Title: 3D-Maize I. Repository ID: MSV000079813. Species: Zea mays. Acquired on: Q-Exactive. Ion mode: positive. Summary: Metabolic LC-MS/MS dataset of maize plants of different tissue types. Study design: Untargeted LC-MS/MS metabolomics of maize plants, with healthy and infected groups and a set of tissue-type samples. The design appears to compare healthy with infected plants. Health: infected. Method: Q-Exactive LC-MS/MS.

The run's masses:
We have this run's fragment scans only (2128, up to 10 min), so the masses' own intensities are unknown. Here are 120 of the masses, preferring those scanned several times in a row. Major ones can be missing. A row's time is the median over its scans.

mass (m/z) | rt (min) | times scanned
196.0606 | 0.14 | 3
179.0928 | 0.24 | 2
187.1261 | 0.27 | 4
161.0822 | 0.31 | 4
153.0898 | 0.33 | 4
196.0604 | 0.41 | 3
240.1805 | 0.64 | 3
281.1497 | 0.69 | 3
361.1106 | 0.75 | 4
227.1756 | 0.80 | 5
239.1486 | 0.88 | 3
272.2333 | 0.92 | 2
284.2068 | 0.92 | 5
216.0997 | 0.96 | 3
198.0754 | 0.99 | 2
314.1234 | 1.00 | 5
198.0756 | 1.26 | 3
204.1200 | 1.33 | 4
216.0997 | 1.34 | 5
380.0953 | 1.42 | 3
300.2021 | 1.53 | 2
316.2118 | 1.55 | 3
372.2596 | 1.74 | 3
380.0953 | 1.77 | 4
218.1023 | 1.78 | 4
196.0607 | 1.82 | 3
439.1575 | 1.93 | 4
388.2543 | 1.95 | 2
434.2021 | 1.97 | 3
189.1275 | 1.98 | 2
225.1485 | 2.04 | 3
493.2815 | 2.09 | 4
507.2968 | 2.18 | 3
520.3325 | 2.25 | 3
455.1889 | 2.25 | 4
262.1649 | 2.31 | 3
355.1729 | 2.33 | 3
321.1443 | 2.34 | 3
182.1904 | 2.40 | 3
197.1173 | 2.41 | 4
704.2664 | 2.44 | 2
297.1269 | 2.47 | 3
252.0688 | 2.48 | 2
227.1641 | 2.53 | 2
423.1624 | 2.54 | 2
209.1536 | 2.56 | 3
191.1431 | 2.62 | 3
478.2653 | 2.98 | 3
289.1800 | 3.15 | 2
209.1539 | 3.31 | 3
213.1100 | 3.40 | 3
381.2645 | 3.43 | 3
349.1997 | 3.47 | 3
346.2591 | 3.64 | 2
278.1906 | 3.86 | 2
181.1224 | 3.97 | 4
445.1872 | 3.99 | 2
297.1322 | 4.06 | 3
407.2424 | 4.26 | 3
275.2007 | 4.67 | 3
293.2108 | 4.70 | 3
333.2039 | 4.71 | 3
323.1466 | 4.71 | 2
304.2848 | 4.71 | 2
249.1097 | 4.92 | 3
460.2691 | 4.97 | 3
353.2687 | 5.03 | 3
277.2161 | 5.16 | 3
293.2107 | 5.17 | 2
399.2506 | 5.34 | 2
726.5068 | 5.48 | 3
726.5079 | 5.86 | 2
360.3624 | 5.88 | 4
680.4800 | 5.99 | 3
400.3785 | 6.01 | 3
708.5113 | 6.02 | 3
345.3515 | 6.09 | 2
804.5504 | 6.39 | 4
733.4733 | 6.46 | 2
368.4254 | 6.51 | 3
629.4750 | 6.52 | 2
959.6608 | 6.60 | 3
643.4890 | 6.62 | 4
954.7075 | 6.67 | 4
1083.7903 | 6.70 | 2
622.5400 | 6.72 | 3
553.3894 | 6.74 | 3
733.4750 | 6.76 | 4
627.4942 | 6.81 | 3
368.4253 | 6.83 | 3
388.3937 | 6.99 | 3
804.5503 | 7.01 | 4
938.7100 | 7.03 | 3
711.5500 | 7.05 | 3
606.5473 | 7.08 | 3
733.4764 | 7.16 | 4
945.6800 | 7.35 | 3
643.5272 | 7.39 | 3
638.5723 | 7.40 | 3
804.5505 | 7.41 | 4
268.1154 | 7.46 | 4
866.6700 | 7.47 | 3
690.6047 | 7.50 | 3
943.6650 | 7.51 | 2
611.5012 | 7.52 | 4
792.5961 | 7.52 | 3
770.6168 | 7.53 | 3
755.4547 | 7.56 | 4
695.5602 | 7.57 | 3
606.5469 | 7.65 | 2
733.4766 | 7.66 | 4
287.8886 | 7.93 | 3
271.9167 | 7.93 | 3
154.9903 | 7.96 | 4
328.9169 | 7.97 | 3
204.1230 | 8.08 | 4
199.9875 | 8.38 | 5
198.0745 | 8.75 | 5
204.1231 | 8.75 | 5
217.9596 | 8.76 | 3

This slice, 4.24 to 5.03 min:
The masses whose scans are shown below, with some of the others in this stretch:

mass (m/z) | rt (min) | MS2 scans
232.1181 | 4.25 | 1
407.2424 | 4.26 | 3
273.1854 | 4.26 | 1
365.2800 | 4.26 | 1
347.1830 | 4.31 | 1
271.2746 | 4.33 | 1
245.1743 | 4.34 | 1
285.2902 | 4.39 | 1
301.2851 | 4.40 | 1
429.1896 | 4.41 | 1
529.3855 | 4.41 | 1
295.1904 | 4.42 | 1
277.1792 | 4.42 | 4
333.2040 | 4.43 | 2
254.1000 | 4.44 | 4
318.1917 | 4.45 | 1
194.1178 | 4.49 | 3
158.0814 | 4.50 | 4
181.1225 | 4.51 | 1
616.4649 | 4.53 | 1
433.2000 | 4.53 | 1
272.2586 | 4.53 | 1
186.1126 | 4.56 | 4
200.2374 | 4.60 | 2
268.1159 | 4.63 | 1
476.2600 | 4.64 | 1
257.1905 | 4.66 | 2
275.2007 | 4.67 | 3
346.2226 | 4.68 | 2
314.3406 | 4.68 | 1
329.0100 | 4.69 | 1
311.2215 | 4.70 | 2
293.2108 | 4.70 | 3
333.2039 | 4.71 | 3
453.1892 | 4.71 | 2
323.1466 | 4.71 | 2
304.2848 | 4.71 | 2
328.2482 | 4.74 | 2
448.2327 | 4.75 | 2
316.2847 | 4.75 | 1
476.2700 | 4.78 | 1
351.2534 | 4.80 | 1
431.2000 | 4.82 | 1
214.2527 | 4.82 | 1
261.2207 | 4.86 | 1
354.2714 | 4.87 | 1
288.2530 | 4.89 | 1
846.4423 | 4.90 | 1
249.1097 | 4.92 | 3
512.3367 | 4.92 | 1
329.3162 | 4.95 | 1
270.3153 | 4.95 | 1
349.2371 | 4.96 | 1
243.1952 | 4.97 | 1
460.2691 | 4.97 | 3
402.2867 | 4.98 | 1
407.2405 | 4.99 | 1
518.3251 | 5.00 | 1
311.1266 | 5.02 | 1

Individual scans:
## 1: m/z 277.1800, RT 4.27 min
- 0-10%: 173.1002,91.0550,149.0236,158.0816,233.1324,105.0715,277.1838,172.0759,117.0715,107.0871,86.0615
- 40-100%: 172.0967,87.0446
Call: Tentative composition C17H25O3+. This scan alone may not settle the call. Much of the strong signal is not assigned to this ion.

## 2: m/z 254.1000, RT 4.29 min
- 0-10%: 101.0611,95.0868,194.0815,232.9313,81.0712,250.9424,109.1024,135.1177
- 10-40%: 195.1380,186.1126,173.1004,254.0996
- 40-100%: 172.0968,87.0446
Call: Peaks explained: 186.1126 C9H16NO3+, 172.0968 C8H14NO3+, 87.0446 C4H7O2+. Tentatively 2-[acetyl(2-acetyloxyethyl)amino]ethyl acetate, CC(=O)OCCN(CCOC(C)=O)C(C)=O (C10H17NO5, [M+Na]+).
Ranked candidates for C10H17NO5 [M+Na]+:
- 2-[acetyl(2-acetyloxyethyl)amino]ethyl acetate, CC(=O)OCCN(CCOC(C)=O)C(C)=O, p=0.61
- not listed, p=0.39

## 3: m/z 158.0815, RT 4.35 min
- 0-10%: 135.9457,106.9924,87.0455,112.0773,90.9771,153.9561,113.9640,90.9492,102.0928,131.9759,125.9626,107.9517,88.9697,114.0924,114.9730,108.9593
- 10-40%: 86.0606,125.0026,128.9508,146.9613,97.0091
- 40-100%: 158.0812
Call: Mass differences fit CH2O2 to 112.0773. The ion is C7H12NO3+. This ion alone may not settle the call.

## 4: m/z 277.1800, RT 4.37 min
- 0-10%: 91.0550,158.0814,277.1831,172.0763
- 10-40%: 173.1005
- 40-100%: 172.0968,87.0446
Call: Tentative composition C17H25O3+. This scan alone may not settle the call. Much of the strong signal is not assigned to this ion.

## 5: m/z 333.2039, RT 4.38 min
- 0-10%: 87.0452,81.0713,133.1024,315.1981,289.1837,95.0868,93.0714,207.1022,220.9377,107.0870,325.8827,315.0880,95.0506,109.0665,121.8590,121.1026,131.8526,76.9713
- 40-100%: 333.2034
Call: The ion is C18H30NaO4+. This ion alone may not settle the call.

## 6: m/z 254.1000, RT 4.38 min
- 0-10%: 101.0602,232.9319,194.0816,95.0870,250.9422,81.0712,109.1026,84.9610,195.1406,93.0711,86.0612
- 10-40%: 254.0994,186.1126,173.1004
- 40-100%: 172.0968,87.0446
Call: Assigned product ions: 186.1126 C9H16NO3+, 172.0968 C8H14NO3+, 87.0446 C4H7O2+. Tentatively 2-[acetyl(2-acetyloxyethyl)amino]ethyl acetate, CC(=O)OCCN(CCOC(C)=O)C(C)=O (C10H17NO5, [M+Na]+).
Ranked candidates for C10H17NO5 [M+Na]+:
- 2-[acetyl(2-acetyloxyethyl)amino]ethyl acetate, CC(=O)OCCN(CCOC(C)=O)C(C)=O, p=0.63
- not listed, p=0.37

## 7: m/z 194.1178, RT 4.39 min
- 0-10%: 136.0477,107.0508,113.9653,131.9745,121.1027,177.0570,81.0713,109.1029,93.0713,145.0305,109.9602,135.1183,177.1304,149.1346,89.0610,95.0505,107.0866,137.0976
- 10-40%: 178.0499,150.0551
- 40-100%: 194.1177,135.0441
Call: Mass differences fit C3H9N to 135.0441. C11H16NO2+; most likely C11H15NO2 as [M+H]+. No structure assigned. This scan alone may not settle the call.

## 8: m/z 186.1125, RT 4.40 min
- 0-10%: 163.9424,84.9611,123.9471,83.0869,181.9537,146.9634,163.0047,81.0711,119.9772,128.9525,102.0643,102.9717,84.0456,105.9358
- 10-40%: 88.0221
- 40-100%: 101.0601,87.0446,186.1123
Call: Assigned ions: 101.0601 C5H9O2+, 87.0446 C4H7O2+, 84.0456 C4H6NO+. Tentative composition C9H16NO3+.

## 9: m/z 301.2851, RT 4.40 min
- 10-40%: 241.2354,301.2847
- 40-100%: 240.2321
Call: [M+H]+ of C17H36N2O2; probably lauramidopropyl dimethylamine oxide, CCCCCCCCCCCC(=O)NCCC[N+](C)(C)[O-] or a near isomer.

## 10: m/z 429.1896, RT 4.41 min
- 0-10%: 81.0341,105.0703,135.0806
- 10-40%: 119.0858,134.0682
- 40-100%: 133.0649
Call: Assigned product ions: 133.0649 C9H9O+, 119.0858 C9H11+, 81.0341 C5H5O+. Tentative composition C24H29O7+.

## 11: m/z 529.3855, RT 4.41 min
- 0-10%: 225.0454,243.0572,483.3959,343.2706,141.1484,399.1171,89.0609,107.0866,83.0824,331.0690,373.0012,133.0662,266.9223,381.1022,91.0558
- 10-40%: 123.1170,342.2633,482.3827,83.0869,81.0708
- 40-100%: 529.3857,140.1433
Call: C28H53N2O7+; most likely C28H52N2O7 as [M+H]+. No structure assigned. This scan alone may not settle the call.

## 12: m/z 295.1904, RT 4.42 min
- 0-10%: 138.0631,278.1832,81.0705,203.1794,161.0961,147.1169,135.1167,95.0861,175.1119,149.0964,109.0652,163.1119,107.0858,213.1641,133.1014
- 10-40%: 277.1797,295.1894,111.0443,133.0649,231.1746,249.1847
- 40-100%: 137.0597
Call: Peaks explained: 277.1797 C17H25O3+, 137.0597 C8H9O2+. C17H27O4+; most likely C17H26O4 as [M+H]+. No structure assigned.

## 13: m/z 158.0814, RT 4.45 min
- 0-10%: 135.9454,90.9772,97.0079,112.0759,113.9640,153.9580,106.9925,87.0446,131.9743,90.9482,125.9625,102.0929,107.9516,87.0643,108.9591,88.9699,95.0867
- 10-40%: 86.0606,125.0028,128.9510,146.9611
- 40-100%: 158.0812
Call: Mass differences fit CH2O2 to 112.0759. Tentative composition C7H12NO3+. This ion alone may not settle the call.

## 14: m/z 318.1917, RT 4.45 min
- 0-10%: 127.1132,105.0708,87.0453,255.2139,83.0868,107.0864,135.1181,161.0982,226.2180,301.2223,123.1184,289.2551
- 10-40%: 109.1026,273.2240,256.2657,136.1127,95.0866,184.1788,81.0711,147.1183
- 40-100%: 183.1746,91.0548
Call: Tentative composition C15H28NO6+. The call may need more than this one scan.

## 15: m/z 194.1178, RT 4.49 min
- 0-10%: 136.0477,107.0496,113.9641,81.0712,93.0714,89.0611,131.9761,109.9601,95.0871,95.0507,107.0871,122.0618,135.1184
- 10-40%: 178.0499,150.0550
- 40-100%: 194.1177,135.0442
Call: Mass differences fit C3H9N to 135.0442. Fragment formulas: 150.0550 C8H8NO2+, 135.0442 C8H7O2+. C11H16NO2+; most likely C11H15NO2 as [M+H]+. No structure assigned.

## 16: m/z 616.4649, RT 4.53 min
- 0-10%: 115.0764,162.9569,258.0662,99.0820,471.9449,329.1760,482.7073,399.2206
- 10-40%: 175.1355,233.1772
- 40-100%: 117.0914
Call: The ion is C30H66NO11+.

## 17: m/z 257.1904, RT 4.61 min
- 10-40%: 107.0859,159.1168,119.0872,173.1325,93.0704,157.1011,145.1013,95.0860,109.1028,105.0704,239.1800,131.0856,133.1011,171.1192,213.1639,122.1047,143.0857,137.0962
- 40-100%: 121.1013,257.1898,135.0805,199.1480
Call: Assigned product ions: 199.1480 C15H19+, 135.0805 C9H11O+, 121.1013 C9H13+, 107.0859 C8H11+. The ion is C18H25O+.

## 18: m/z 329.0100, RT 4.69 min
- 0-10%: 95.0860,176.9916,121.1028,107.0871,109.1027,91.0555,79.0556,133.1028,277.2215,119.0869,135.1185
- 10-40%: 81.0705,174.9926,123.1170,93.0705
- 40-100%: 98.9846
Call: Fragments with one fitting formula: 123.1170 C9H15+, 95.0860 C7H11+, 93.0705 C7H9+, 81.0705 C6H9+.

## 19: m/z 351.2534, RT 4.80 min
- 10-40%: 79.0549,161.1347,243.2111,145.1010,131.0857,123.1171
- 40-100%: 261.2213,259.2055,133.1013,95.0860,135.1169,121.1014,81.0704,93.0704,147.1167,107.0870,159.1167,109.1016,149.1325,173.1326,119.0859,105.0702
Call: Peaks explained: 261.2213 C18H29O+, 259.2055 C18H27O+. The ion is C21H35O4+.

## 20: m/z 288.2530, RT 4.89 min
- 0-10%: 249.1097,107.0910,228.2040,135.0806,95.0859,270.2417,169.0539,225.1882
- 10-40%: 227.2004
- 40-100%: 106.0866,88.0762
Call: Fragments: 227.2004 C14H27O2+, 106.0866 C4H12NO2+, 95.0859 C7H11+, 88.0762 C4H10NO+. Level 2: Lauryl diethanolamide | C16H33NO3 | [M+H]+ | CCCCCCCCCCCC(=O)N(CCO)CCO Chain isomers are possible.

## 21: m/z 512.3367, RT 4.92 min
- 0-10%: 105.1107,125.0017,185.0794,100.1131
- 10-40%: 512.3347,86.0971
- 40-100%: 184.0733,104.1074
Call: Assigned product ions: 184.0733 C5H15NO4P+, 104.1074 C5H14NO+, 100.1131 C6H14N+, 86.0971 C5H12N+. Tentatively the lipid LPC 16:0;O (C24H50NO8P, [M+H]+).

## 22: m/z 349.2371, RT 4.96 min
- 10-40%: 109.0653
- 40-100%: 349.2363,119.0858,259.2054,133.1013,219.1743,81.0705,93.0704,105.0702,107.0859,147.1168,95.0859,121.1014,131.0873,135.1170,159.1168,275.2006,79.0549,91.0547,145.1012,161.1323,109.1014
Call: Assigned product ions: 259.2054 C18H27O+, 133.1013 C10H13+, 119.0858 C9H11+. The ion is C21H33O4+.

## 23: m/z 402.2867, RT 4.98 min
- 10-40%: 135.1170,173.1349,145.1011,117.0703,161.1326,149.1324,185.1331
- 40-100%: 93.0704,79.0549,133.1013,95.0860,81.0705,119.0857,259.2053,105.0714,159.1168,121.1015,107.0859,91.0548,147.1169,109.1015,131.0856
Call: Peaks explained: 133.1013 C10H13+, 119.0857 C9H11+, 95.0860 C7H11+, 93.0704 C7H9+, 81.0705 C6H9+, 79.0549 C6H7+. C21H40NO6+; most likely C21H36O6 as [M+NH4]+. No structure assigned.

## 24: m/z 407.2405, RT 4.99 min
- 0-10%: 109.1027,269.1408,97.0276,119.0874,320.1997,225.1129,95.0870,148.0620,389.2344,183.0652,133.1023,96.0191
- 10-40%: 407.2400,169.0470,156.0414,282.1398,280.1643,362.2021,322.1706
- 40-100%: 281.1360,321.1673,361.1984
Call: Appears at about the same time as scan 23, and the two masses fit one molecule, C21H36O6, as [M+NH4]+ there and [M+Na]+ here. The ion is then C21H36NaO6+.

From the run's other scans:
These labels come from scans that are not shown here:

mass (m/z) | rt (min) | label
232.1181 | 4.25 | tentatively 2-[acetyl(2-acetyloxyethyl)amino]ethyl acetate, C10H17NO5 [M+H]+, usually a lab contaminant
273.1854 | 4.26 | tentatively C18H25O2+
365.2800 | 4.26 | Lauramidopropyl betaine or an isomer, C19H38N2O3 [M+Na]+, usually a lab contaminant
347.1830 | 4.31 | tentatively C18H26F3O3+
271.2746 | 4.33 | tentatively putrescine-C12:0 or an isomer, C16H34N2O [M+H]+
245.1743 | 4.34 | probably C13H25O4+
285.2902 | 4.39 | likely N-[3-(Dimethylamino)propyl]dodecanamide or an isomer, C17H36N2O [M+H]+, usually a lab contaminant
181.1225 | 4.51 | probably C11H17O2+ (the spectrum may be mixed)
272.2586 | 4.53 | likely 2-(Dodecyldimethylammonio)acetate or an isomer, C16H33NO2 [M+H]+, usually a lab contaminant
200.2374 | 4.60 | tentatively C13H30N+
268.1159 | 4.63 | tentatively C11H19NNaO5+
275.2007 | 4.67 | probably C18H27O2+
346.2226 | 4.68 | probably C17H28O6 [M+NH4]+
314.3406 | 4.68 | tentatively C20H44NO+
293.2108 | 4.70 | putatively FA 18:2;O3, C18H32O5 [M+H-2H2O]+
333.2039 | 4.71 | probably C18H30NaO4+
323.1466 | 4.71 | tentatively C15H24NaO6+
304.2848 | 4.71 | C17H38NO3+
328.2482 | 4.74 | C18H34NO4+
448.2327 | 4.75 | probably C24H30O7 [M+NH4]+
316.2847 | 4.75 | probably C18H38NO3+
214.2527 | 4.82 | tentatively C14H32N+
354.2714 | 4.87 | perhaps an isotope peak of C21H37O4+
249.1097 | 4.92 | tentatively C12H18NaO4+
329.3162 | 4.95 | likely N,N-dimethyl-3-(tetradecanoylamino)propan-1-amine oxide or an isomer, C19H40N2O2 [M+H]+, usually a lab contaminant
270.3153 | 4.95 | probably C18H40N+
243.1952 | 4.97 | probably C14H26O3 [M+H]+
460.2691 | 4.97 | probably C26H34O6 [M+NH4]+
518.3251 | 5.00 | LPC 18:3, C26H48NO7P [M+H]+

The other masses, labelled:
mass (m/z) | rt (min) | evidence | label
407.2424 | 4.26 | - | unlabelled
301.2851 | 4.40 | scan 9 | likely lauramidopropyl dimethylamine oxide or an isomer, C17H36N2O2 [M+H]+, usually a lab contaminant
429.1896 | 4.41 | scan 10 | tentatively C24H29O7+
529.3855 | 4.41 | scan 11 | probably C28H52N2O7 [M+H]+
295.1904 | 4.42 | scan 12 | probably C17H26O4 [M+H]+
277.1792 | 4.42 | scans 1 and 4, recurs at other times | tentatively C17H25O3+ (the spectrum may be mixed) (perhaps background, or a peak's tail)
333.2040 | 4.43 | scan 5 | probably C18H30NaO4+
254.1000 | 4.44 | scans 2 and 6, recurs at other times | tentatively 2-[acetyl(2-acetyloxyethyl)amino]ethyl acetate, C10H17NO5 [M+Na]+, usually a lab contaminant (perhaps background, or a peak's tail)
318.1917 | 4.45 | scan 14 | tentatively C15H28NO6+
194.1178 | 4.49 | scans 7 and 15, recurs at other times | probably C11H15NO2 [M+H]+ (perhaps background, or a peak's tail)
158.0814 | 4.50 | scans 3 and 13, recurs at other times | probably C7H12NO3+ (perhaps background, or a peak's tail)
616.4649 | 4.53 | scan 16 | C30H66NO11+
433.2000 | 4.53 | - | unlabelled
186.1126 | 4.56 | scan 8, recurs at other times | tentatively C9H16NO3+ (perhaps background, or a peak's tail)
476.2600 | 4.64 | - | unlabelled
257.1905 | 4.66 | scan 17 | C18H25O+
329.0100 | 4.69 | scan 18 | unlabelled
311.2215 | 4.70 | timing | probably [M+H-H2O]+ of the molecule that gives 293.2108 (putatively FA 18:2;O3)
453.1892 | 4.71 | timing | probably [M+Na]+ of the molecule that gives 448.2327 (C24H30O7)
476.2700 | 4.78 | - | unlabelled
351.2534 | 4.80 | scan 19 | C21H35O4+
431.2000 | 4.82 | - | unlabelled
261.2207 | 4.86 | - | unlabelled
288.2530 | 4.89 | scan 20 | putatively Lauryl diethanolamide or an isomer, C16H33NO3 [M+H]+, usually a lab contaminant
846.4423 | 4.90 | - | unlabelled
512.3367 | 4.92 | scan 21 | tentatively LPC 16:0;O, C24H50NO8P [M+H]+
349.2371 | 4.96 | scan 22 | C21H33O4+
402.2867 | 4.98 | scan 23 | probably C21H36O6 [M+NH4]+
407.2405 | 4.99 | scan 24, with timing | probably [M+Na]+ of the molecule that gives 402.2867 (C21H36O6)
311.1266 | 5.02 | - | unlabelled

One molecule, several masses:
- At 4.70 min, 2 masses probably come from one molecule, putatively FA 18:2;O3 (C18H32O5): 293.2108 [M+H-2H2O]+ and 311.2215 [M+H-H2O]+.
- At 4.75 min, 2 masses probably come from one molecule, C24H30O7: 448.2327 [M+NH4]+ and 453.1892 [M+Na]+.
- At 4.98 min, 2 masses probably come from one molecule, C21H36O6: 402.2867 [M+NH4]+ and 407.2405 [M+Na]+.